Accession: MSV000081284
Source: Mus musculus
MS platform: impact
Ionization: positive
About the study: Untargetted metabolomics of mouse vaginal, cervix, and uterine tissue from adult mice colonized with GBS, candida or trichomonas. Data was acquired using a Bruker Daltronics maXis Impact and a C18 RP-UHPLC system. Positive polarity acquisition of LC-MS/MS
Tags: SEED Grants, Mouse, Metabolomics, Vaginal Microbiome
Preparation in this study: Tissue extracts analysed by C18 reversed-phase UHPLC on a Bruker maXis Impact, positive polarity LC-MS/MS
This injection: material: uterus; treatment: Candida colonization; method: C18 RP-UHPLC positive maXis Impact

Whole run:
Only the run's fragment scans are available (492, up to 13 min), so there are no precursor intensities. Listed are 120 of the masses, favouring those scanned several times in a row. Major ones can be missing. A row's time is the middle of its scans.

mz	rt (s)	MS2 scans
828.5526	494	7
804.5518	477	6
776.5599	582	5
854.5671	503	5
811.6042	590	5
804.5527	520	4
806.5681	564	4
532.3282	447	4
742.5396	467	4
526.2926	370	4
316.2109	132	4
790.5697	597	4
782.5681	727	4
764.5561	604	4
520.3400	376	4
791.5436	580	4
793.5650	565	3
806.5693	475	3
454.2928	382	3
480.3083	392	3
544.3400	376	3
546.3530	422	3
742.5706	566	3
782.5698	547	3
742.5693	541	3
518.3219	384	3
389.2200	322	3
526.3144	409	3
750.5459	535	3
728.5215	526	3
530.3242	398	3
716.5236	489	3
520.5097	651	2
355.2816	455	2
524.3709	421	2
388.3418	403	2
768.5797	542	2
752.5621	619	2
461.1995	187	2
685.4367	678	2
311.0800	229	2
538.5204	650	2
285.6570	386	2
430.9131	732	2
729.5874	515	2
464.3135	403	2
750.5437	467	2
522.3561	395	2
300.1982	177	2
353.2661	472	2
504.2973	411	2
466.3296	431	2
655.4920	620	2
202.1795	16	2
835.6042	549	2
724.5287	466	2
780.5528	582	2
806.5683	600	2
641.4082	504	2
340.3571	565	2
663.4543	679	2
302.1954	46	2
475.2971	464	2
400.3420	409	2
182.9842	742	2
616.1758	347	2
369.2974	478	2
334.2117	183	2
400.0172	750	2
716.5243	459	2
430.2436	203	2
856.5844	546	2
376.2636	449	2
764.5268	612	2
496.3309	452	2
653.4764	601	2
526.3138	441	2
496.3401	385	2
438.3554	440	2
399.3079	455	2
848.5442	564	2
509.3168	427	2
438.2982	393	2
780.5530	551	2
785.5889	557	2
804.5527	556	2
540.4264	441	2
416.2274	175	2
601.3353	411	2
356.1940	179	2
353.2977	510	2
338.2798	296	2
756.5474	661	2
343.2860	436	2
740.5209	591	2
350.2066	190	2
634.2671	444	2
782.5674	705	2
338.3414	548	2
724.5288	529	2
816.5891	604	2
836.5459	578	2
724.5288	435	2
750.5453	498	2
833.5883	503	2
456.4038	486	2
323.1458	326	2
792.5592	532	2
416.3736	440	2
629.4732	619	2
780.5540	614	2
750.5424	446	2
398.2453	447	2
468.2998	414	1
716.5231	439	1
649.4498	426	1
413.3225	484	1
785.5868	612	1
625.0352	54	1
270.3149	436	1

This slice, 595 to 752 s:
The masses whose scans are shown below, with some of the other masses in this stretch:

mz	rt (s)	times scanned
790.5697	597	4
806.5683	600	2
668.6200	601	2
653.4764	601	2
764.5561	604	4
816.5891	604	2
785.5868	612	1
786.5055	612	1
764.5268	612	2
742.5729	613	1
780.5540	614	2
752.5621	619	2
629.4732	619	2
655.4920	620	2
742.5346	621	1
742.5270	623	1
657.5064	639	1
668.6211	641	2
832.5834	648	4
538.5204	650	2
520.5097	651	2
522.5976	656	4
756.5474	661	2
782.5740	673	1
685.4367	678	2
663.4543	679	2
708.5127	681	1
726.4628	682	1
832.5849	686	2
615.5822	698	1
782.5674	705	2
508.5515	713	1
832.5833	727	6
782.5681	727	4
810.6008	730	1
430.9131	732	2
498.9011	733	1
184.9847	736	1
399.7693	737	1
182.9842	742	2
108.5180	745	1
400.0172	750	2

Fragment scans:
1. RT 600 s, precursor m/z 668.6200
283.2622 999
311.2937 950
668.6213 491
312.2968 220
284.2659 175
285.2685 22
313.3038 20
Ion formula probably C41H82NO5+.
Fragment ions:
- m/z 283.2622 C18H35O2+
- m/z 311.2937 C20H39O2+
- m/z 668.6213 C41H82NO5+ (precursor)

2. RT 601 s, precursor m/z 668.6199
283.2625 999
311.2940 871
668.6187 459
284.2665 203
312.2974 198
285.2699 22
Ion formula probably C41H82NO5+.
Fragment ions:
- m/z 283.2625 C18H35O2+
- m/z 311.2940 C20H39O2+
- m/z 668.6187 C41H82NO5+ (precursor)

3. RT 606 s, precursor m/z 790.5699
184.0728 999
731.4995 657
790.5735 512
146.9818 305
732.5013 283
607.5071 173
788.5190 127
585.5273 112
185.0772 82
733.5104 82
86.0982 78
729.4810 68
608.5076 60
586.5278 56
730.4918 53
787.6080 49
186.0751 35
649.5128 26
Ion formula probably C44H82NNaO7P+.
Fragment ions:
- m/z 146.9818 C2H5NaO4P+
- m/z 731.4995 C41H73NaO7P+ (C3H9N lost)
- m/z 790.5735 C44H82NNaO7P+ (precursor)

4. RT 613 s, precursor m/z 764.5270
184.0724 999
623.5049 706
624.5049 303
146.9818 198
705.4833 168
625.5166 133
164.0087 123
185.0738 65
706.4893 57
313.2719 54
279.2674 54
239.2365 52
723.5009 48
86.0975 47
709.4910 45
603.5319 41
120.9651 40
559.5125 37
The ion is C43H75NO8P+.
Fragment ions:
- m/z 239.2365 C16H31O+
- m/z 279.2674 C19H35O+
- m/z 623.5049 C41H67O4+ (C2H8NO4P lost)
- m/z 625.5166 C41H69O4+ (C2H6NO4P lost)
- m/z 705.4833 C41H70O7P+ (C2H5NO lost)

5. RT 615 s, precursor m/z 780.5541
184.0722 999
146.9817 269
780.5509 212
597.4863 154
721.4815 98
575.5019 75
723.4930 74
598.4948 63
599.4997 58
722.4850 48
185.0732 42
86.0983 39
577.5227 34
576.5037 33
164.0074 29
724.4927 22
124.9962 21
Ion formula probably C42H80NNaO8P+.

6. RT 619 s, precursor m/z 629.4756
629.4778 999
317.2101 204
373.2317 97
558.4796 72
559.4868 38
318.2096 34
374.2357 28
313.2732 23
Ion formula probably C37H66NaO6+. A better scan would help confirm this.

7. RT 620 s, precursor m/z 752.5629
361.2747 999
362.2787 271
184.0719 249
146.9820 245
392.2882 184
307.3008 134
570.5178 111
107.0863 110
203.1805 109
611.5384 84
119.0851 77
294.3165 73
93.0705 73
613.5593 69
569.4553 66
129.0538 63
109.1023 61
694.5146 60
The ion is C43H79NO7P+.
Fragment ions:
- m/z 93.0705 C7H9+
- m/z 107.0863 C8H11+
- m/z 119.0851 C9H11+
- m/z 129.0538 C6H9O3+
- m/z 203.1805 C15H23+
- m/z 294.3165 C20H40N+
- m/z 307.3008 C21H39O+
- m/z 361.2747 C23H37O3+
- m/z 611.5384 C41H71O3+ (C2H8NO4P lost)
- m/z 613.5593 C41H73O3+ (C2H6NO4P lost)
- m/z 694.5146 C40H73NO6P+ (C3H6O lost)

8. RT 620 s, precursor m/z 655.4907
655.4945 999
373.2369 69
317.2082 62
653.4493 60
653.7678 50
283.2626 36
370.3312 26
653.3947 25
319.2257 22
Ion formula probably C39H68NaO6+.
Fragment ions:
- m/z 283.2626 C18H35O2+
- m/z 317.2082 C18H30NaO3+
- m/z 655.4945 C39H68NaO6+ (precursor)

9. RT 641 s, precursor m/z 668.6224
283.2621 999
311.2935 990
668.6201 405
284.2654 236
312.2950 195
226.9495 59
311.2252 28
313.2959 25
Ion formula probably C41H82NO5+.
Fragment ions:
- m/z 283.2621 C18H35O2+
- m/z 311.2935 C20H39O2+
- m/z 668.6201 C41H82NO5+ (precursor)

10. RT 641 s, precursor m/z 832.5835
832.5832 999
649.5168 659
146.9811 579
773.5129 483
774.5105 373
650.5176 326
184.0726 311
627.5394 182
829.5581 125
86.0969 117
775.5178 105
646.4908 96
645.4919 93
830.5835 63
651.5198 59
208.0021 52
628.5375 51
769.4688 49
Ion formula probably C46H84NNaO8P+.
Fragment ions:
- m/z 86.0969 C5H12N+
- m/z 146.9811 C2H5NaO4P+
- m/z 627.5394 C44H69NO+•
- m/z 773.5129 C43H75NaO8P+ (C3H9N lost)
- m/z 832.5832 C46H84NNaO8P+ (precursor)

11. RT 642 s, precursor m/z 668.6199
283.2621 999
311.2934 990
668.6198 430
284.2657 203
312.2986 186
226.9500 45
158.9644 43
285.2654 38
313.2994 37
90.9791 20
Ion formula probably C41H82NO5+.
Fragment ions:
- m/z 283.2621 C18H35O2+
- m/z 311.2934 C20H39O2+
- m/z 668.6198 C41H82NO5+ (precursor)

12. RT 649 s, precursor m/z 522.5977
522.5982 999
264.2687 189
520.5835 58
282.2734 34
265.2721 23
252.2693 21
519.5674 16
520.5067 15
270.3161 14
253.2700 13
Ion formula probably C36H76N+.

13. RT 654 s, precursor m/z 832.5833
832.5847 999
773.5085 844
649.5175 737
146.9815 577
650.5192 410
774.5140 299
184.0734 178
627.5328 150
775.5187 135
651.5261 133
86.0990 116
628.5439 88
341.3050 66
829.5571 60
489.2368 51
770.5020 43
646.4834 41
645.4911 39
Ion formula probably C46H84NNaO8P+. Class: Glycerophospholipids.
Fragment ions:
- m/z 146.9815 C2H5NaO4P+
- m/z 341.3050 C21H41O3+
- m/z 489.2368 C25H39NaO6P+
- m/z 645.4911 C43H65O4+
- m/z 646.4834 C35H69NO7P+ (C11H15NaO lost)
- m/z 773.5085 C43H75NaO8P+ (C3H9N lost)
- m/z 832.5847 C46H84NNaO8P+ (precursor)

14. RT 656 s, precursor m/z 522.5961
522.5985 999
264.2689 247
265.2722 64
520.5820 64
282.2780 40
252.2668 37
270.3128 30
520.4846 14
Ion formula probably C36H76N+.

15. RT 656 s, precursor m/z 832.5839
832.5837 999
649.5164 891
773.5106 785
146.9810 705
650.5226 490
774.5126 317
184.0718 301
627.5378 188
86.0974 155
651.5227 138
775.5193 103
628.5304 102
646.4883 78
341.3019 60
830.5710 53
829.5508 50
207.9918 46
Ion formula probably C46H84NNaO8P+.
Fragment ions:
- m/z 86.0974 C5H12N+
- m/z 146.9810 C2H5NaO4P+
- m/z 650.5226 C37H74NNaO4P+ (C9H10O4 lost)
- m/z 773.5106 C43H75NaO8P+ (C3H9N lost)
- m/z 832.5837 C46H84NNaO8P+ (precursor)

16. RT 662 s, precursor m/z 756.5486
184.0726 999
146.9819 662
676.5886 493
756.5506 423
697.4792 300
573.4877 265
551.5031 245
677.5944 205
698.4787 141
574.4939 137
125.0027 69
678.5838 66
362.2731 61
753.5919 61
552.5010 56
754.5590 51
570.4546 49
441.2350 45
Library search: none. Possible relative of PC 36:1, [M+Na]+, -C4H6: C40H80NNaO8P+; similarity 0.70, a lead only. Candidate ion formulas, none certain: C40H80NNaO8P+, score 0.23.

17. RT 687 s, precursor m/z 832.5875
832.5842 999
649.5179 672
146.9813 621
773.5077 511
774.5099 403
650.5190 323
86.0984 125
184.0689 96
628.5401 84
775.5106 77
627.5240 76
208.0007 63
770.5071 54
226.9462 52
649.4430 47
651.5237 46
Ion formula probably C46H84NNaO8P+.
Fragment ions:
- m/z 146.9813 C2H5NaO4P+
- m/z 628.5401 C35H76NNaO4P+
- m/z 773.5077 C43H75NaO8P+ (C3H9N lost)
- m/z 832.5842 C46H84NNaO8P+ (precursor)

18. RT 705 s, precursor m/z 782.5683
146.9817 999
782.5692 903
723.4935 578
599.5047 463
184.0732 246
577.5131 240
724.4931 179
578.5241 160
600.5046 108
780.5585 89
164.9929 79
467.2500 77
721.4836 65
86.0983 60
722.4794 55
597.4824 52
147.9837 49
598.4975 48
Likely the lipid PC 34:1 (C42H82NO8P, [M+Na]+).
Fragment ions:
- m/z 146.9817 C2H5NaO4P+
- m/z 164.9929 C2H7NaO5P+
- m/z 723.4935 C39H73NaO8P+ (C3H9N lost)
- m/z 724.4931 C38H72NNaO8P+ (C4H10 lost)
- m/z 782.5692 C42H82NNaO8P+ (precursor)

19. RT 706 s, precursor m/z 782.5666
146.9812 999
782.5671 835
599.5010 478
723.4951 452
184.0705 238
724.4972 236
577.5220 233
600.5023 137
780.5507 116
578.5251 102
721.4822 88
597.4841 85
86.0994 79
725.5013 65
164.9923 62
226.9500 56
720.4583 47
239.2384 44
Likely the lipid PC 34:1 (C42H82NO8P, [M+Na]+).
Fragment ions:
- m/z 146.9812 C2H5NaO4P+
- m/z 164.9923 C2H7NaO5P+
- m/z 239.2384 C16H31O+
- m/z 723.4951 C39H73NaO8P+ (C3H9N lost)
- m/z 782.5671 C42H82NNaO8P+ (precursor)

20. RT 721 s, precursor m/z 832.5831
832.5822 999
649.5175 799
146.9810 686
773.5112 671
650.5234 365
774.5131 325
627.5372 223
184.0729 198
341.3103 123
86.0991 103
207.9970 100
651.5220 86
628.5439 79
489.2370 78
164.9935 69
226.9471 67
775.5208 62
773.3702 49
Ion formula probably C46H84NNaO8P+. Class: Glycerophospholipids.
Fragment ions:
- m/z 146.9810 C2H5NaO4P+
- m/z 164.9935 C2H7NaO5P+
- m/z 489.2370 C25H39NaO6P+
- m/z 627.5372 C41H71O4+
- m/z 773.5112 C43H75NaO8P+ (C3H9N lost)
- m/z 832.5822 C46H84NNaO8P+ (precursor)

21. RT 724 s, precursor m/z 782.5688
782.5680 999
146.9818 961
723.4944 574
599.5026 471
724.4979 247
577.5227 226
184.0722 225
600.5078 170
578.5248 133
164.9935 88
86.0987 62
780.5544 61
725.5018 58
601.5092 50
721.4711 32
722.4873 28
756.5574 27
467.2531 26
Likely the lipid PC 34:1 (C42H82NO8P, [M+Na]+).
Fragment ions:
- m/z 146.9818 C2H5NaO4P+
- m/z 723.4944 C39H73NaO8P+ (C3H9N lost)
- m/z 782.5680 C42H82NNaO8P+ (precursor)

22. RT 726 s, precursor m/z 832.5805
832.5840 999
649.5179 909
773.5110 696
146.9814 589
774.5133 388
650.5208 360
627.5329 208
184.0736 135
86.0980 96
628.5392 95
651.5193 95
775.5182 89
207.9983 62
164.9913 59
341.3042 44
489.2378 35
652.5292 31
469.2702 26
Ion formula probably C46H84NNaO8P+.
Fragment ions:
- m/z 146.9814 C2H5NaO4P+
- m/z 207.9983 C3H8NNaO6P+
- m/z 341.3042 C21H41O3+
- m/z 773.5110 C43H75NaO8P+ (C3H9N lost)
- m/z 832.5840 C46H84NNaO8P+ (precursor)

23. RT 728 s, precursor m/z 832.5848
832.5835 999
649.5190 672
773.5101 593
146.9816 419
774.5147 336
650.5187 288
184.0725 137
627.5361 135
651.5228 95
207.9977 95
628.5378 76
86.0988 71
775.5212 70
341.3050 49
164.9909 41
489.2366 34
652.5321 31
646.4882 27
Ion formula probably C46H84NNaO8P+.
Fragment ions:
- m/z 146.9816 C2H5NaO4P+
- m/z 207.9977 C3H8NNaO6P+
- m/z 341.3050 C21H41O3+
- m/z 489.2366 C25H39NaO6P+
- m/z 652.5321 C42H70NO4+
- m/z 773.5101 C43H75NaO8P+ (C3H9N lost)
- m/z 774.5147 C43H76NaO8P+•
- m/z 832.5835 C46H84NNaO8P+ (precursor)

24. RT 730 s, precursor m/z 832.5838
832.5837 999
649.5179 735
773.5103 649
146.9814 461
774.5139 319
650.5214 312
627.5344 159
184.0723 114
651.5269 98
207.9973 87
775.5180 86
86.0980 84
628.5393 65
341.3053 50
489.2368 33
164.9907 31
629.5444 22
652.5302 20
Ion formula probably C46H84NNaO8P+. Class: Glycerophospholipids.
Fragment ions:
- m/z 146.9814 C2H5NaO4P+
- m/z 207.9973 C3H8NNaO6P+
- m/z 341.3053 C21H41O3+
- m/z 489.2368 C25H39NaO6P+
- m/z 773.5103 C43H75NaO8P+ (C3H9N lost)
- m/z 832.5837 C46H84NNaO8P+ (precursor)

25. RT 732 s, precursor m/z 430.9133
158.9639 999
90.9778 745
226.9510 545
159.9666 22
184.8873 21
Reads as salt cluster ion.

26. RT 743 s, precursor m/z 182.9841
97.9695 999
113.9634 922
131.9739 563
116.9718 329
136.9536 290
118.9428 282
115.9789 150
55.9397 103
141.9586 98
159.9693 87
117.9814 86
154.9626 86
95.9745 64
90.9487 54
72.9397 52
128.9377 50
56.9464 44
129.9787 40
Reads as inorganic or metal-containing ion.

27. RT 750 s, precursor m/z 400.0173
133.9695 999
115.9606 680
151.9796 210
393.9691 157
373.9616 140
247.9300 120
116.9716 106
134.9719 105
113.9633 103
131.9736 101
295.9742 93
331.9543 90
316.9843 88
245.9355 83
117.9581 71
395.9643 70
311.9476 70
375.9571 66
Reads as inorganic or metal-containing ion.

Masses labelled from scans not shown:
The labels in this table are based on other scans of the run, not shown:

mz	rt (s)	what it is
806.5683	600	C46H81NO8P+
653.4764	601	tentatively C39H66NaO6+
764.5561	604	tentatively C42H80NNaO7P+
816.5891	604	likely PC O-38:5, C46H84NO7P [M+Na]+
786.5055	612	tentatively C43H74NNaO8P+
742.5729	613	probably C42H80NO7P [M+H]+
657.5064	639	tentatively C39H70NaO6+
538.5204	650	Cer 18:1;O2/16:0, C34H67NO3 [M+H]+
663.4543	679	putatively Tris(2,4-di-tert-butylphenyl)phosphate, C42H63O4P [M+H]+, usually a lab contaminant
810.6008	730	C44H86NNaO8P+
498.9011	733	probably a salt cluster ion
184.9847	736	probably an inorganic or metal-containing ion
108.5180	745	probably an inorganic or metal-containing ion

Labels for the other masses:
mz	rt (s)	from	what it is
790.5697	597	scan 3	tentatively C44H82NNaO7P+
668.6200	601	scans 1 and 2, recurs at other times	tentatively C41H82NO5+ (perhaps background, or a peak's tail)
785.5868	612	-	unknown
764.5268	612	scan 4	C43H75NO8P+
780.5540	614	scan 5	tentatively C42H80NNaO8P+
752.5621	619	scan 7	C43H79NO7P+
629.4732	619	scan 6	tentatively C37H66NaO6+
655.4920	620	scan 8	tentatively C39H68NaO6+
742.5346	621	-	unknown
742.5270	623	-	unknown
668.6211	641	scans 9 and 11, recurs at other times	tentatively C41H82NO5+ (perhaps background, or a peak's tail)
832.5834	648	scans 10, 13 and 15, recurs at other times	tentatively C46H84NNaO8P+ (perhaps background, or a peak's tail)
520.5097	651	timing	probably [M+H-H2O]+ of the molecule that gives 538.5204 (Cer 18:1;O2/16:0)
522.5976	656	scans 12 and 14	tentatively C36H76N+
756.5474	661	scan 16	unknown
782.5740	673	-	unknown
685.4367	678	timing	probably [M+Na]+ of the molecule that gives 663.4543 (putatively Tris(2,4-di-tert-butylphenyl)phosphate), usually a lab contaminant
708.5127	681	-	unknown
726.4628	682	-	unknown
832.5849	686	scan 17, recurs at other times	tentatively C46H84NNaO8P+ (perhaps background, or a peak's tail)
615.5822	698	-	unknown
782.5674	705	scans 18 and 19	likely PC 34:1, C42H82NO8P [M+Na]+
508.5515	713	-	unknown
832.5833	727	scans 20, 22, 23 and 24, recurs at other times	tentatively C46H84NNaO8P+ (perhaps background, or a peak's tail)
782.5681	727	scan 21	likely PC 34:1, C42H82NO8P [M+Na]+
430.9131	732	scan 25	probably a salt cluster ion
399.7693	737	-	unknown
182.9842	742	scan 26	probably an inorganic or metal-containing ion
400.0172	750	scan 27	probably an inorganic or metal-containing ion

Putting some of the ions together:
- At 650 s, 2 masses probably come from one molecule, Cer 18:1;O2/16:0 (C34H67NO3): 538.5204 [M+H]+ and 520.5097 [M+H-H2O]+.
- At 679 s, 2 masses probably come from one molecule, putatively Tris(2,4-di-tert-butylphenyl)phosphate (C42H63O4P), usually a lab contaminant: 663.4543 [M+H]+ and 685.4367 [M+Na]+.